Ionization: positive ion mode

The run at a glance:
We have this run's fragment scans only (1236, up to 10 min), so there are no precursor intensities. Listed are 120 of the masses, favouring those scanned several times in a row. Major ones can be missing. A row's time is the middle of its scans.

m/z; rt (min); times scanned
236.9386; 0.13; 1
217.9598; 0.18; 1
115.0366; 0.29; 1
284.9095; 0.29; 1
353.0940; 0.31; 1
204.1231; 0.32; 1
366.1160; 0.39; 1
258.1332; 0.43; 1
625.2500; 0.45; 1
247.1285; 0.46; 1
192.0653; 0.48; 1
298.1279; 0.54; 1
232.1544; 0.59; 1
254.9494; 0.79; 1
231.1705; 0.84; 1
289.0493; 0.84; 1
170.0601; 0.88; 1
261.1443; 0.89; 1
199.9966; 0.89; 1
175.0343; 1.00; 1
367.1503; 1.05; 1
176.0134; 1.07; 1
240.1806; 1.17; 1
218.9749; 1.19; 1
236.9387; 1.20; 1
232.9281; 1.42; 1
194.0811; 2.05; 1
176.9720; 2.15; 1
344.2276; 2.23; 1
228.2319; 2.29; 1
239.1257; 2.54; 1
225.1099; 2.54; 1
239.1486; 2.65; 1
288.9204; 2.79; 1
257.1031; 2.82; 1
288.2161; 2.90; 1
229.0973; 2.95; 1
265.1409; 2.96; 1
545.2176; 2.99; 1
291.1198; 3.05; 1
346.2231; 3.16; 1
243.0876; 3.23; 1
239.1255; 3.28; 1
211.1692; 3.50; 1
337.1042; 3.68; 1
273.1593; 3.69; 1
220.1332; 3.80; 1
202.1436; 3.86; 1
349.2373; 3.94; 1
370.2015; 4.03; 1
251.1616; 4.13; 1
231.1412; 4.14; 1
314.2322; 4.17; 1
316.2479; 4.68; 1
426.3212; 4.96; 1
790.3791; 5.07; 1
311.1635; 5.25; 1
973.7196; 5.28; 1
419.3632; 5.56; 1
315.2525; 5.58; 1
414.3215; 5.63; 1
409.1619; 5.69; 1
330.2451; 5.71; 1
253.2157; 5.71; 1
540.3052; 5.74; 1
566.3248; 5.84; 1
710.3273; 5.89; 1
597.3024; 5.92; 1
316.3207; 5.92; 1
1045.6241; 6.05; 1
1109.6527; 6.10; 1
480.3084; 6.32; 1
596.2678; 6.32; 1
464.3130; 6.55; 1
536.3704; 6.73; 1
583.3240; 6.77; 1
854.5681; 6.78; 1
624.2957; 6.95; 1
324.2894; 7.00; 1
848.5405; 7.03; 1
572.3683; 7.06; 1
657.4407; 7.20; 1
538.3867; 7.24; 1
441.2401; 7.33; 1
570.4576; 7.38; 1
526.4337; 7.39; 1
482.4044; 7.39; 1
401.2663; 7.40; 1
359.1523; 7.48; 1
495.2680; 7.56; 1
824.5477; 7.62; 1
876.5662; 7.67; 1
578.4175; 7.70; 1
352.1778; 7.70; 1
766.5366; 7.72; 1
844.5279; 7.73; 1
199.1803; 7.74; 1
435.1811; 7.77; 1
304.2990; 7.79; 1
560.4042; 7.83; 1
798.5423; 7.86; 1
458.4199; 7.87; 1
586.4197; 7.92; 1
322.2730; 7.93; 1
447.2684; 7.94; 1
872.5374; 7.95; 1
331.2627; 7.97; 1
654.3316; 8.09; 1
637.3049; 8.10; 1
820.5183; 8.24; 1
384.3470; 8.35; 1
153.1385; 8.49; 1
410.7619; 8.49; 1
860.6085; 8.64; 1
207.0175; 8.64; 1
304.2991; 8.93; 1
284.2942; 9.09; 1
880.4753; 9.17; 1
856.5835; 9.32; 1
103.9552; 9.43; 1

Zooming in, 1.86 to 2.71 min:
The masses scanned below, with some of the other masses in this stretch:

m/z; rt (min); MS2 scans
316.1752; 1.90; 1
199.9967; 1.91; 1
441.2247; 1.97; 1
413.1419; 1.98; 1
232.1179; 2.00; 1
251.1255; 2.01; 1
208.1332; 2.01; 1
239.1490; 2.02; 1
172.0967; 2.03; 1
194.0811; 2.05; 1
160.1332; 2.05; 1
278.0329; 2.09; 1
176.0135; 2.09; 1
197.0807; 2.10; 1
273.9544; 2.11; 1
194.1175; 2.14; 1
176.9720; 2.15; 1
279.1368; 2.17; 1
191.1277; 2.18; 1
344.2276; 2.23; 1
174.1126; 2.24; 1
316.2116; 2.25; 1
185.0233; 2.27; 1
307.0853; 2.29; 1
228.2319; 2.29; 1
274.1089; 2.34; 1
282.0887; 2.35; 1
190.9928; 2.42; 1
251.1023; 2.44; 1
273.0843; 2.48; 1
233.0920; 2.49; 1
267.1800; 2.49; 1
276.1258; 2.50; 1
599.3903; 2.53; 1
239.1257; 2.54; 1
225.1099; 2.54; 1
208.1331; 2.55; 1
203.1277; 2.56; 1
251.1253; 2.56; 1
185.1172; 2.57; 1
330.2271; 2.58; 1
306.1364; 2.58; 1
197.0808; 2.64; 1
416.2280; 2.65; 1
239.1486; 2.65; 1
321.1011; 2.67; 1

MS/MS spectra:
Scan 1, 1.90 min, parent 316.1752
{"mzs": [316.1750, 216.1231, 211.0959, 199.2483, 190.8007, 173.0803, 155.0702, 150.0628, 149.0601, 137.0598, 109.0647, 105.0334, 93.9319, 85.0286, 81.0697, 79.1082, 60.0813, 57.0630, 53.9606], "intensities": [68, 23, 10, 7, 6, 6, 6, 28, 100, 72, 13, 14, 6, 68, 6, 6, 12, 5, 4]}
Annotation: Lipid: CAR 8:2;O2 (C15H25NO6, [M+H]+).
Assigned peaks: m/z 316.1750 C15H26NO6+ precursor | m/z 216.1231 C10H18NO4+ (loss of C5H8O2) | m/z 211.0959 C11H15O4+ (loss of C4H11NO2) | m/z 173.0803 C8H13O4+ (loss of C7H13NO2) | m/z 155.0702 C8H11O3+ (loss of C7H15NO3) | m/z 149.0601 C9H9O2+ | m/z 137.0598 C8H9O2+ (loss of C7H17NO4) | m/z 109.0647 C7H9O+ | m/z 105.0334 C7H5O+ | m/z 85.0286 C4H5O2+ | m/z 81.0697 C6H9+ | m/z 60.0813 C3H10N+

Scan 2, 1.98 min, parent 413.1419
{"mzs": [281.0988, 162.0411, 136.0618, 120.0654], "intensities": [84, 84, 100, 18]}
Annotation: Putatively N6-Threonylcarbamoyladenosine (C15H20N6O8, [M+H]+): CC(O)C(NC(=O)Nc1ncnc2c1ncn2C1OC(CO)C(O)C1O)C(=O)O. Belongs to Purine nucleosides.
Assigned peaks: m/z 281.0988 C10H13N6O4+ (piece *n1cnc2c(NC(=O)NC(C(=O)O)C(C)O)ncnc21) | m/z 162.0411 C6H4N5O+ | m/z 136.0618 C5H6N5+ protonated adenine | m/z 120.0654 C4H10NO3+ (piece *NC(C(=O)O)C(C)O)

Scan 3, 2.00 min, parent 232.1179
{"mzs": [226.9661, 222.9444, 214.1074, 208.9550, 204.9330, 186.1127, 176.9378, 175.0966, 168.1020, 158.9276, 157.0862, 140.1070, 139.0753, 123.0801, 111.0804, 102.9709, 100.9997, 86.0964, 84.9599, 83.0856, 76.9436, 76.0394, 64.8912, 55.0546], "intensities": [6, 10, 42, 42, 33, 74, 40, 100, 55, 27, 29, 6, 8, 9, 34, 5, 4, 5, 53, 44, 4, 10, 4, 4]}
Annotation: Level 3: C10H17NO5 | [M+H]+ | Suberyl glycine or isomer | O=C(O)CCCCCCC(O)=NCC(=O)O. Compound class: Organic acids and derivatives / Carboxylic acids and derivatives.
Assigned peaks: m/z 214.1074 C10H16NO4+ (loss of H2O) | m/z 186.1127 C9H16NO3+ (loss of CH2O2) | m/z 175.0966 C8H15O4+ (loss of C2H3NO) | m/z 168.1020 C9H14NO2+ (loss of CH2O2 + H2O) | m/z 157.0862 C8H13O3+ (loss of C2H5NO2) | m/z 140.1070 C8H14NO+ (loss of C2H4O4) | m/z 139.0753 C8H11O2+ (loss of C2H7NO3) | m/z 123.0801 C8H11O+ (loss of C2H7NO4) | m/z 111.0804 C7H11O+ (loss of C3H7NO4) | m/z 83.0856 C6H11+ (loss of C4H7NO5) | m/z 76.0394 C2H6NO2+ (loss of C8H12O3) | m/z 55.0546 C4H7+ (loss of C6H11NO5)

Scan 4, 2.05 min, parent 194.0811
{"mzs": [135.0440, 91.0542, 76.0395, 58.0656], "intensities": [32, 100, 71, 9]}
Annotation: C10H11NO3, seen as [M+H]+; assigned to Phenylacetylglycine, O=C(O)CNC(=O)Cc1ccccc1. Class: Carboxylic acids and derivatives.
Assigned peaks: m/z 135.0440 C8H7O2+ (loss of C2H5NO) | m/z 91.0542 C7H7+ benzyl/tropylium | m/z 76.0395 C2H6NO2+ (loss of C8H6O) | m/z 58.0656 C3H8N+ (loss of C7H4O3)
Candidates for C10H11NO3 [M+H]+, with the chance of each: 0.93 Phenylacetylglycine, O=C(O)CNC(=O)Cc1ccccc1 | 0.07 none of these

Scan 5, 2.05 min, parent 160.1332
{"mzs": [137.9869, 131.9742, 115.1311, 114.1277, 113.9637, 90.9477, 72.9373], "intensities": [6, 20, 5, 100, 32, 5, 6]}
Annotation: The ion is C8H18NO2+. Class: Carboxylic acids and derivatives.
Assigned peaks: m/z 114.1277 C7H16N+ (loss of CH2O2)

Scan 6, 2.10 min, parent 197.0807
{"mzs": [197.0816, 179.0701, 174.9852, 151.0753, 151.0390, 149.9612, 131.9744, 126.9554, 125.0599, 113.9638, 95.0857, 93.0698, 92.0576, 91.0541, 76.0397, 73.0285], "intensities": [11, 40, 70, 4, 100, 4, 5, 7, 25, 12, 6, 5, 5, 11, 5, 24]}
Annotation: C10H13O4+; most likely C10H12O4 as [M+H]+. No structure assigned. Class: Organooxygen compounds.
Assigned peaks: m/z 197.0816 C10H13O4+ precursor | m/z 179.0701 C10H11O3+ (loss of H2O) | m/z 151.0753 C9H11O2+ (loss of CH2O2) | m/z 151.0390 C8H7O3+ (loss of C2H6O) | m/z 125.0599 C7H9O2+ (loss of C3H4O2) | m/z 95.0857 C7H11+ (loss of C3H2O4) | m/z 93.0698 C7H9+ (loss of C3H4O4) | m/z 91.0541 C7H7+ (loss of C3H6O4) | m/z 73.0285 C3H5O2+ (loss of C7H8O2)
Candidates for C10H12O4 [M+H]+, with the chance of each: 0.19 beta-Hydroxypropiovanillone, COc1cc(C(=O)CCO)ccc1O | 0.81 none of these

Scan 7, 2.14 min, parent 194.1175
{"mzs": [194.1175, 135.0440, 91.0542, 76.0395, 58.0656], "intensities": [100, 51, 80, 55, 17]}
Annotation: The ion is C11H16NO2+.
Assigned peaks: m/z 194.1175 C11H16NO2+ precursor | m/z 135.0440 C8H7O2+ (loss of C3H9N) | m/z 91.0542 C7H7+ (loss of C4H9NO2) | m/z 76.0395 C2H6NO2+ (loss of C9H10) | m/z 58.0656 C3H8N+ (loss of C8H8O2)

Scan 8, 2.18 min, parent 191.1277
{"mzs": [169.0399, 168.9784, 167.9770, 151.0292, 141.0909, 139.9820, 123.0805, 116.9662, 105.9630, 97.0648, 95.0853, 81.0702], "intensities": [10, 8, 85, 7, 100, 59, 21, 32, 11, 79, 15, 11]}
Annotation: C9H19O4+; most likely C9H18O4 as [M+H]+. No structure assigned.
Assigned peaks: m/z 141.0909 C8H13O2+ | m/z 123.0805 C8H11O+ | m/z 97.0648 C6H9O+ | m/z 95.0853 C7H11+ | m/z 81.0702 C6H9+

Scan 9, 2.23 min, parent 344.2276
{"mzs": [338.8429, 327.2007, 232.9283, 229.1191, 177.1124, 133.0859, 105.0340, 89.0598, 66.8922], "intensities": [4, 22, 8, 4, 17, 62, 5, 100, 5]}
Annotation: C14H30O8, seen as [M+NH4]+; assigned to heptaethylene glycol, OCCOCCOCCOCCOCCOCCOCCO. Class: Organooxygen compounds.
Assigned peaks: m/z 327.2007 C14H31O8+ (loss of NH3) | m/z 177.1124 C8H17O4+ (piece *CCOCCOCCOCCO) | m/z 133.0859 C6H13O3+ (piece *CCOCCOCCO) | m/z 105.0340 C7H5O+ | m/z 89.0598 C4H9O2+ (piece *CCOCCO)
Candidates for C14H30O8 [M+NH4]+, with the chance of each: 0.94 heptaethylene glycol, OCCOCCOCCOCCOCCOCCOCCO | 0.06 none of these

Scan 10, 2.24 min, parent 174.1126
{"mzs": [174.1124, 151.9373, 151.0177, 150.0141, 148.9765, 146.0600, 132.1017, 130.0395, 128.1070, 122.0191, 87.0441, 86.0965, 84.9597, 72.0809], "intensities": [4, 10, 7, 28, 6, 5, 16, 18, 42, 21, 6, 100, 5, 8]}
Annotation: C8H16NO3+; most likely C8H15NO3 as [M+H]+. No structure assigned. Class: Carboxylic acids and derivatives.
Assigned peaks: m/z 174.1124 C8H16NO3+ precursor | m/z 132.1017 C6H14NO2+ (loss of C2H2O) | m/z 128.1070 C7H14NO+ (loss of CH2O2) | m/z 87.0441 C4H7O2+ (loss of C4H9NO) | m/z 86.0965 C5H12N+ (loss of C3H4O3) | m/z 72.0809 C4H10N+ (loss of C4H6O3)
Candidates for C8H15NO3 [M+H]+, with the chance of each: 0.19 N-acetyl-l-leucine, CC(=O)NC(CC(C)C)C(=O)O | 0.12 N-Acetyl-allo-isoleucine, CCC(C)C(NC(C)=O)C(=O)O | 0.10 N-acetyl-d-norleucine, CCCCC(NC(C)=O)C(=O)O | 0.59 none of these

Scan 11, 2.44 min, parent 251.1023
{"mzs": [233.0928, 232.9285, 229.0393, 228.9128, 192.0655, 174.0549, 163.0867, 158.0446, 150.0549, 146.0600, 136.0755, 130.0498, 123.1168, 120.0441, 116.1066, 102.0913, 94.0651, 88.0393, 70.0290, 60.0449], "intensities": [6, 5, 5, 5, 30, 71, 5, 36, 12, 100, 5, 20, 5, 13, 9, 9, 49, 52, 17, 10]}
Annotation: [M+H]+ of C12H14N2O4; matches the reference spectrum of CC(=O)NC(CC(=O)c1ccccc1N)C(=O)O.
Assigned peaks: m/z 233.0928 C12H13N2O3+ (loss of H2O) | m/z 192.0655 C10H10NO3+ (piece *C(CC(=O)c1ccccc1N)C(=O)O) | m/z 174.0549 C10H8NO2+ (loss of C2H7NO2) | m/z 163.0867 C9H11N2O+ (loss of C3H4O3) | m/z 158.0446 C6H8NO4+ (piece *C(=O)CC(NC(C)=O)C(=O)O) | m/z 150.0549 C8H8NO2+ (loss of C4H7NO2) | m/z 146.0600 C9H8NO+ (loss of C3H7NO3) | m/z 136.0755 C8H10NO+ (piece *CC(=O)c1ccccc1N) | m/z 130.0498 C5H8NO3+ (piece *CC(NC(C)=O)C(=O)O) | m/z 120.0441 C7H6NO+ (piece *C(=O)c1ccccc1N) | m/z 94.0651 C6H8N+ (piece *c1ccccc1N) | m/z 88.0393 C3H6NO2+ (loss of C9H9NO2) | m/z 70.0290 C3H4NO+ (loss of C9H11NO3) | m/z 60.0449 C2H6NO+ (loss of C10H9NO3)

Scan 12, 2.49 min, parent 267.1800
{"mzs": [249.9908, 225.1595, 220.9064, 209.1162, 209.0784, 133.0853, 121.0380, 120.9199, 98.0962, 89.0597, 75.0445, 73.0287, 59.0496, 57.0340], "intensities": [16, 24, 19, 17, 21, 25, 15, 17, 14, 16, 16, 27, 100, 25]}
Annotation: C12H27O6+; most likely C12H26O6 as [M+H]+. No structure assigned.
Assigned peaks: m/z 133.0853 C6H13O3+ (loss of C6H14O3) | m/z 89.0597 C4H9O2+ (loss of C8H18O4) | m/z 75.0445 C3H7O2+ (loss of C9H20O4) | m/z 73.0287 C3H5O2+ | m/z 59.0496 C3H7O+ | m/z 57.0340 C3H5O+
Candidates for C12H26O6 [M+H]+, with the chance of each: 0.08 CC(O)COC(CO)COC(C)COC(C)CO (in silico) | 0.05 3-[2,3-bis(3-hydroxypropoxy)propoxy]propan-1-ol, OCCCOCC(COCCCO)OCCCO | 0.05 CC(O)COC(C)COC(O)C(C)OCC(C)O | 0.82 none of these

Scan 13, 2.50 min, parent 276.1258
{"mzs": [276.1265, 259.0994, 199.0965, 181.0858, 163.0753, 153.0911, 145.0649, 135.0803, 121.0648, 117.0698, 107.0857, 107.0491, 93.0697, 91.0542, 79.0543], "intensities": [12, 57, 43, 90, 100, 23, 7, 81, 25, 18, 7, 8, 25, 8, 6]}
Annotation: C12H22NO4S+; most likely C12H18O4S as [M+NH4]+. No structure assigned.
Assigned peaks: m/z 276.1265 C12H22NO4S+ precursor | m/z 259.0994 C12H19O4S+ (loss of NH3) | m/z 199.0965 C10H15O4+ (loss of C2H7NS) | m/z 181.0858 C10H13O3+ | m/z 163.0753 C10H11O2+ | m/z 153.0911 C9H13O2+ (loss of C3H9NO2S) | m/z 145.0649 C10H9O+ | m/z 135.0803 C9H11O+ | m/z 121.0648 C8H9O+ | m/z 117.0698 C9H9+ | m/z 107.0857 C8H11+ (loss of C4H11NO4S) | m/z 107.0491 C7H7O+ | m/z 93.0697 C7H9+ (loss of C5H13NO4S) | m/z 91.0542 C7H7+ | m/z 79.0543 C6H7+ (loss of C6H15NO4S)

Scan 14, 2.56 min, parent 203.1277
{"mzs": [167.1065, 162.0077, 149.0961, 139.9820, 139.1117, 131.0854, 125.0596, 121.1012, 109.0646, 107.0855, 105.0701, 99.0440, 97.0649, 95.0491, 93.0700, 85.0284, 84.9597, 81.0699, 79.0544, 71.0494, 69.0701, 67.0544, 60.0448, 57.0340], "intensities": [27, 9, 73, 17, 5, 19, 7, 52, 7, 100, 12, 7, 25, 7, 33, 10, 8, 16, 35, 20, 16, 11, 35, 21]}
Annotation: C10H19O4+; most likely C10H18O4 as [M+H]+. No structure assigned.
Assigned peaks: m/z 167.1065 C10H15O2+ (loss of 2 H2O) | m/z 149.0961 C10H13O+ (loss of 3 H2O) | m/z 139.1117 C9H15O+ (loss of CH2O2 + H2O) | m/z 131.0854 C10H11+ | m/z 125.0596 C7H9O2+ | m/z 121.1012 C9H13+ | m/z 109.0646 C7H9O+ | m/z 107.0855 C8H11+ | m/z 105.0701 C8H9+ | m/z 99.0440 C5H7O2+ (loss of C5H12O2) | m/z 97.0649 C6H9O+ (loss of C4H10O3) | m/z 95.0491 C6H7O+ | m/z 93.0700 C7H9+ | m/z 85.0284 C4H5O2+ (loss of C6H14O2) | m/z 81.0699 C6H9+ (loss of C4H10O4) | m/z 79.0544 C6H7+ | m/z 71.0494 C4H7O+ (loss of C6H12O3) | m/z 69.0701 C5H9+ (loss of C5H10O4) | m/z 67.0544 C5H7+ (loss of C5H12O4) | m/z 57.0340 C3H5O+ (loss of C7H14O3)

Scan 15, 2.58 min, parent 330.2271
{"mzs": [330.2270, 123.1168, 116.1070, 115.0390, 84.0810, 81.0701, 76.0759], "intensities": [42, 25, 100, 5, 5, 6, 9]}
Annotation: C17H32NO5+; most likely C17H31NO5 as [M+H]+. No structure assigned. Class: Fatty Acyls.
Assigned peaks: m/z 330.2270 C17H32NO5+ precursor | m/z 123.1168 C9H15+ | m/z 116.1070 C6H14NO+ | m/z 115.0390 C5H7O3+ | m/z 84.0810 C5H10N+ | m/z 81.0701 C6H9+ | m/z 76.0759 C3H10NO+
Candidates for C17H31NO5 [M+H]+, with the chance of each: 0.09 COCCN1C(C)(C)CC(OC(=O)CCCC(=O)O)CC1(C)C (in silico) | 0.06 COCCN1C(C)(C)CC(OC(=O)CCC(=O)OC)CC1(C)C (in silico) | 0.85 none of these

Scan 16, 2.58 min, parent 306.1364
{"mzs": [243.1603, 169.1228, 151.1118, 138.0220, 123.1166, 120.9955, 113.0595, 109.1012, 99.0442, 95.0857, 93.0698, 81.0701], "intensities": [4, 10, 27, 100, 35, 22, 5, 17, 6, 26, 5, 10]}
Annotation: The ion is C13H24NO5S+.
Assigned peaks: m/z 169.1228 C10H17O2+ (loss of C3H7NO3S) | m/z 151.1118 C10H15O+ (loss of C3H9NO4S) | m/z 138.0220 C3H8NO3S+ (loss of C10H16O2) | m/z 123.1166 C9H15+ (loss of C4H9NO5S) | m/z 120.9955 C3H5O3S+ (loss of C10H19NO2) | m/z 113.0595 C6H9O2+ (loss of C7H15NO3S) | m/z 109.1012 C8H13+ (loss of C5H11NO5S) | m/z 99.0442 C5H7O2+ | m/z 95.0857 C7H11+ | m/z 93.0698 C7H9+ | m/z 81.0701 C6H9+

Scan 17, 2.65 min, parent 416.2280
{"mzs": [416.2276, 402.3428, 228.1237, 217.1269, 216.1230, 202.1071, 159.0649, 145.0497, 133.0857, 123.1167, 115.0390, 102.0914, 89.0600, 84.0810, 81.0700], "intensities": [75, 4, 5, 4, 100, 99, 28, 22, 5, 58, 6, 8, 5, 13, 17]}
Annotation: The ion is C20H34NO8+.
Assigned peaks: m/z 416.2276 C20H34NO8+ precursor | m/z 228.1237 C11H18NO4+ (loss of C9H16O4) | m/z 216.1230 C10H18NO4+ | m/z 202.1071 C9H16NO4+ | m/z 159.0649 C7H11O4+ | m/z 145.0497 C6H9O4+ | m/z 133.0857 C6H13O3+ | m/z 123.1167 C9H15+ | m/z 115.0390 C5H7O3+ | m/z 102.0914 C5H12NO+ | m/z 89.0600 C4H9O2+ | m/z 84.0810 C5H10N+ | m/z 81.0700 C6H9+

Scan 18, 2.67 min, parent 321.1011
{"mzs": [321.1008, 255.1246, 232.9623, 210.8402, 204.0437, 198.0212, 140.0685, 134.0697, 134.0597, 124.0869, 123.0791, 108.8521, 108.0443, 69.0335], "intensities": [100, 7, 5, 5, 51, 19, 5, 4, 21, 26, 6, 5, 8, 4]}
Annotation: [M+H]+ of C14H16N4O3S. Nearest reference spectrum N4-Acetylsulfamethazine, CC(O)=Nc1ccc(S(=O)(=O)Nc2nc(C)cc(C)n2)cc1; the fit is partial, so an isomer is as likely. Belongs to Benzenoids / Benzene and substituted derivatives.
Assigned peaks: m/z 321.1008 C14H17N4O3S+ precursor | m/z 255.1246 C14H15N4O+ (loss of H2O2S) | m/z 204.0437 C6H10N3O3S+ (loss of C8H7N) | m/z 198.0212 C8H8NO3S+ (loss of C6H9N3) | m/z 134.0597 C8H8NO+ (loss of C6H9N3O2S) | m/z 124.0869 C6H10N3+ (loss of C8H7NO3S) | m/z 123.0791 C6H9N3+•

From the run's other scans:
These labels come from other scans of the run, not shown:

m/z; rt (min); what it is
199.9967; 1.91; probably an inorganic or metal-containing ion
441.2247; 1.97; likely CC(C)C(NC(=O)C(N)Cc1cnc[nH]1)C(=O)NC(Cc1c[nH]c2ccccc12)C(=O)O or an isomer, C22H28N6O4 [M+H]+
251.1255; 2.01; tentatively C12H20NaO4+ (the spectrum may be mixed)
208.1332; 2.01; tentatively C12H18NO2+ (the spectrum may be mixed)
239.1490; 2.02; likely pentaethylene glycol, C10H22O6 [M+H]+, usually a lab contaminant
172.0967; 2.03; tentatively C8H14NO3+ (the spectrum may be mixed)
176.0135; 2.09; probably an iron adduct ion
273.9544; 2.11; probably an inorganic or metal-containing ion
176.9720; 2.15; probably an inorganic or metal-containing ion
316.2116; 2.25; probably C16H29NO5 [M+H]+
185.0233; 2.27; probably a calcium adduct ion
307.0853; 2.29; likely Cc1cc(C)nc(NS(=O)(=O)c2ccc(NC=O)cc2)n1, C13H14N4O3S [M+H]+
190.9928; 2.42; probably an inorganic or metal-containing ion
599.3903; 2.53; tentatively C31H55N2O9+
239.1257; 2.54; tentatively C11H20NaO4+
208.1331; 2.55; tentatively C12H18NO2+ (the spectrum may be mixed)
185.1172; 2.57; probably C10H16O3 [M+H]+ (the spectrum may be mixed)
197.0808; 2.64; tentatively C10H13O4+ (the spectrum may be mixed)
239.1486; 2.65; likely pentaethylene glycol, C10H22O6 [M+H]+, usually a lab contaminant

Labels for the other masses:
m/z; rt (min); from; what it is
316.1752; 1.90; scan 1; CAR 8:2;O2, C15H25NO6 [M+H]+
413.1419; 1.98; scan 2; putatively N6-Threonylcarbamoyladenosine, C15H20N6O8 [M+H]+
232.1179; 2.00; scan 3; tentatively Suberyl glycine or an isomer, C10H17NO5 [M+H]+
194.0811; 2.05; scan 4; Phenylacetylglycine, C10H11NO3 [M+H]+
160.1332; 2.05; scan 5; C8H18NO2+
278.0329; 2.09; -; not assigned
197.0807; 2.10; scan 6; probably C10H12O4 [M+H]+
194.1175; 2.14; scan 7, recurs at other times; C11H16NO2+ (perhaps background, or a peak's tail)
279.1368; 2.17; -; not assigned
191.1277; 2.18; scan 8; probably C9H18O4 [M+H]+
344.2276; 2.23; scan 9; heptaethylene glycol, C14H30O8 [M+NH4]+, usually a lab contaminant
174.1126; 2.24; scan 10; probably C8H15NO3 [M+H]+
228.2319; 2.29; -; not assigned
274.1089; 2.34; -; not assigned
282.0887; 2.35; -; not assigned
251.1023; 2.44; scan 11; putatively CC(=O)NC(CC(=O)c1ccccc1N)C(=O)O, C12H14N2O4 [M+H]+
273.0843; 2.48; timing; probably [M+Na]+ of the molecule that gives 251.1023 (putatively CC(=O)NC(CC(=O)c1ccccc1N)C(=O)O)
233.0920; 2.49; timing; probably [M+H-H2O]+ of the molecule that gives 251.1023 (putatively CC(=O)NC(CC(=O)c1ccccc1N)C(=O)O)
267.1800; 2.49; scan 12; probably C12H26O6 [M+H]+
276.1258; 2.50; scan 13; probably C12H18O4S [M+NH4]+
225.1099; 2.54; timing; probably [M+Na]+ of the molecule that gives 203.1277 (C10H18O4)
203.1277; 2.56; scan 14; probably C10H18O4 [M+H]+
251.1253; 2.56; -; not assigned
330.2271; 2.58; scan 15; probably C17H31NO5 [M+H]+
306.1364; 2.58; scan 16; C13H24NO5S+
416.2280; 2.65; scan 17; C20H34NO8+
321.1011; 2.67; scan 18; tentatively N4-Acetylsulfamethazine or an isomer, C14H16N4O3S [M+H]+

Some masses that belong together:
- At 2.44 min, 3 masses probably come from one molecule, putatively CC(=O)NC(CC(=O)c1ccccc1N)C(=O)O (C12H14N2O4): 251.1023 [M+H]+, 273.0843 [M+Na]+ and 233.0920 [M+H-H2O]+.
- At 2.56 min, 2 masses probably come from one molecule, C10H18O4: 203.1277 [M+H]+ and 225.1099 [M+Na]+.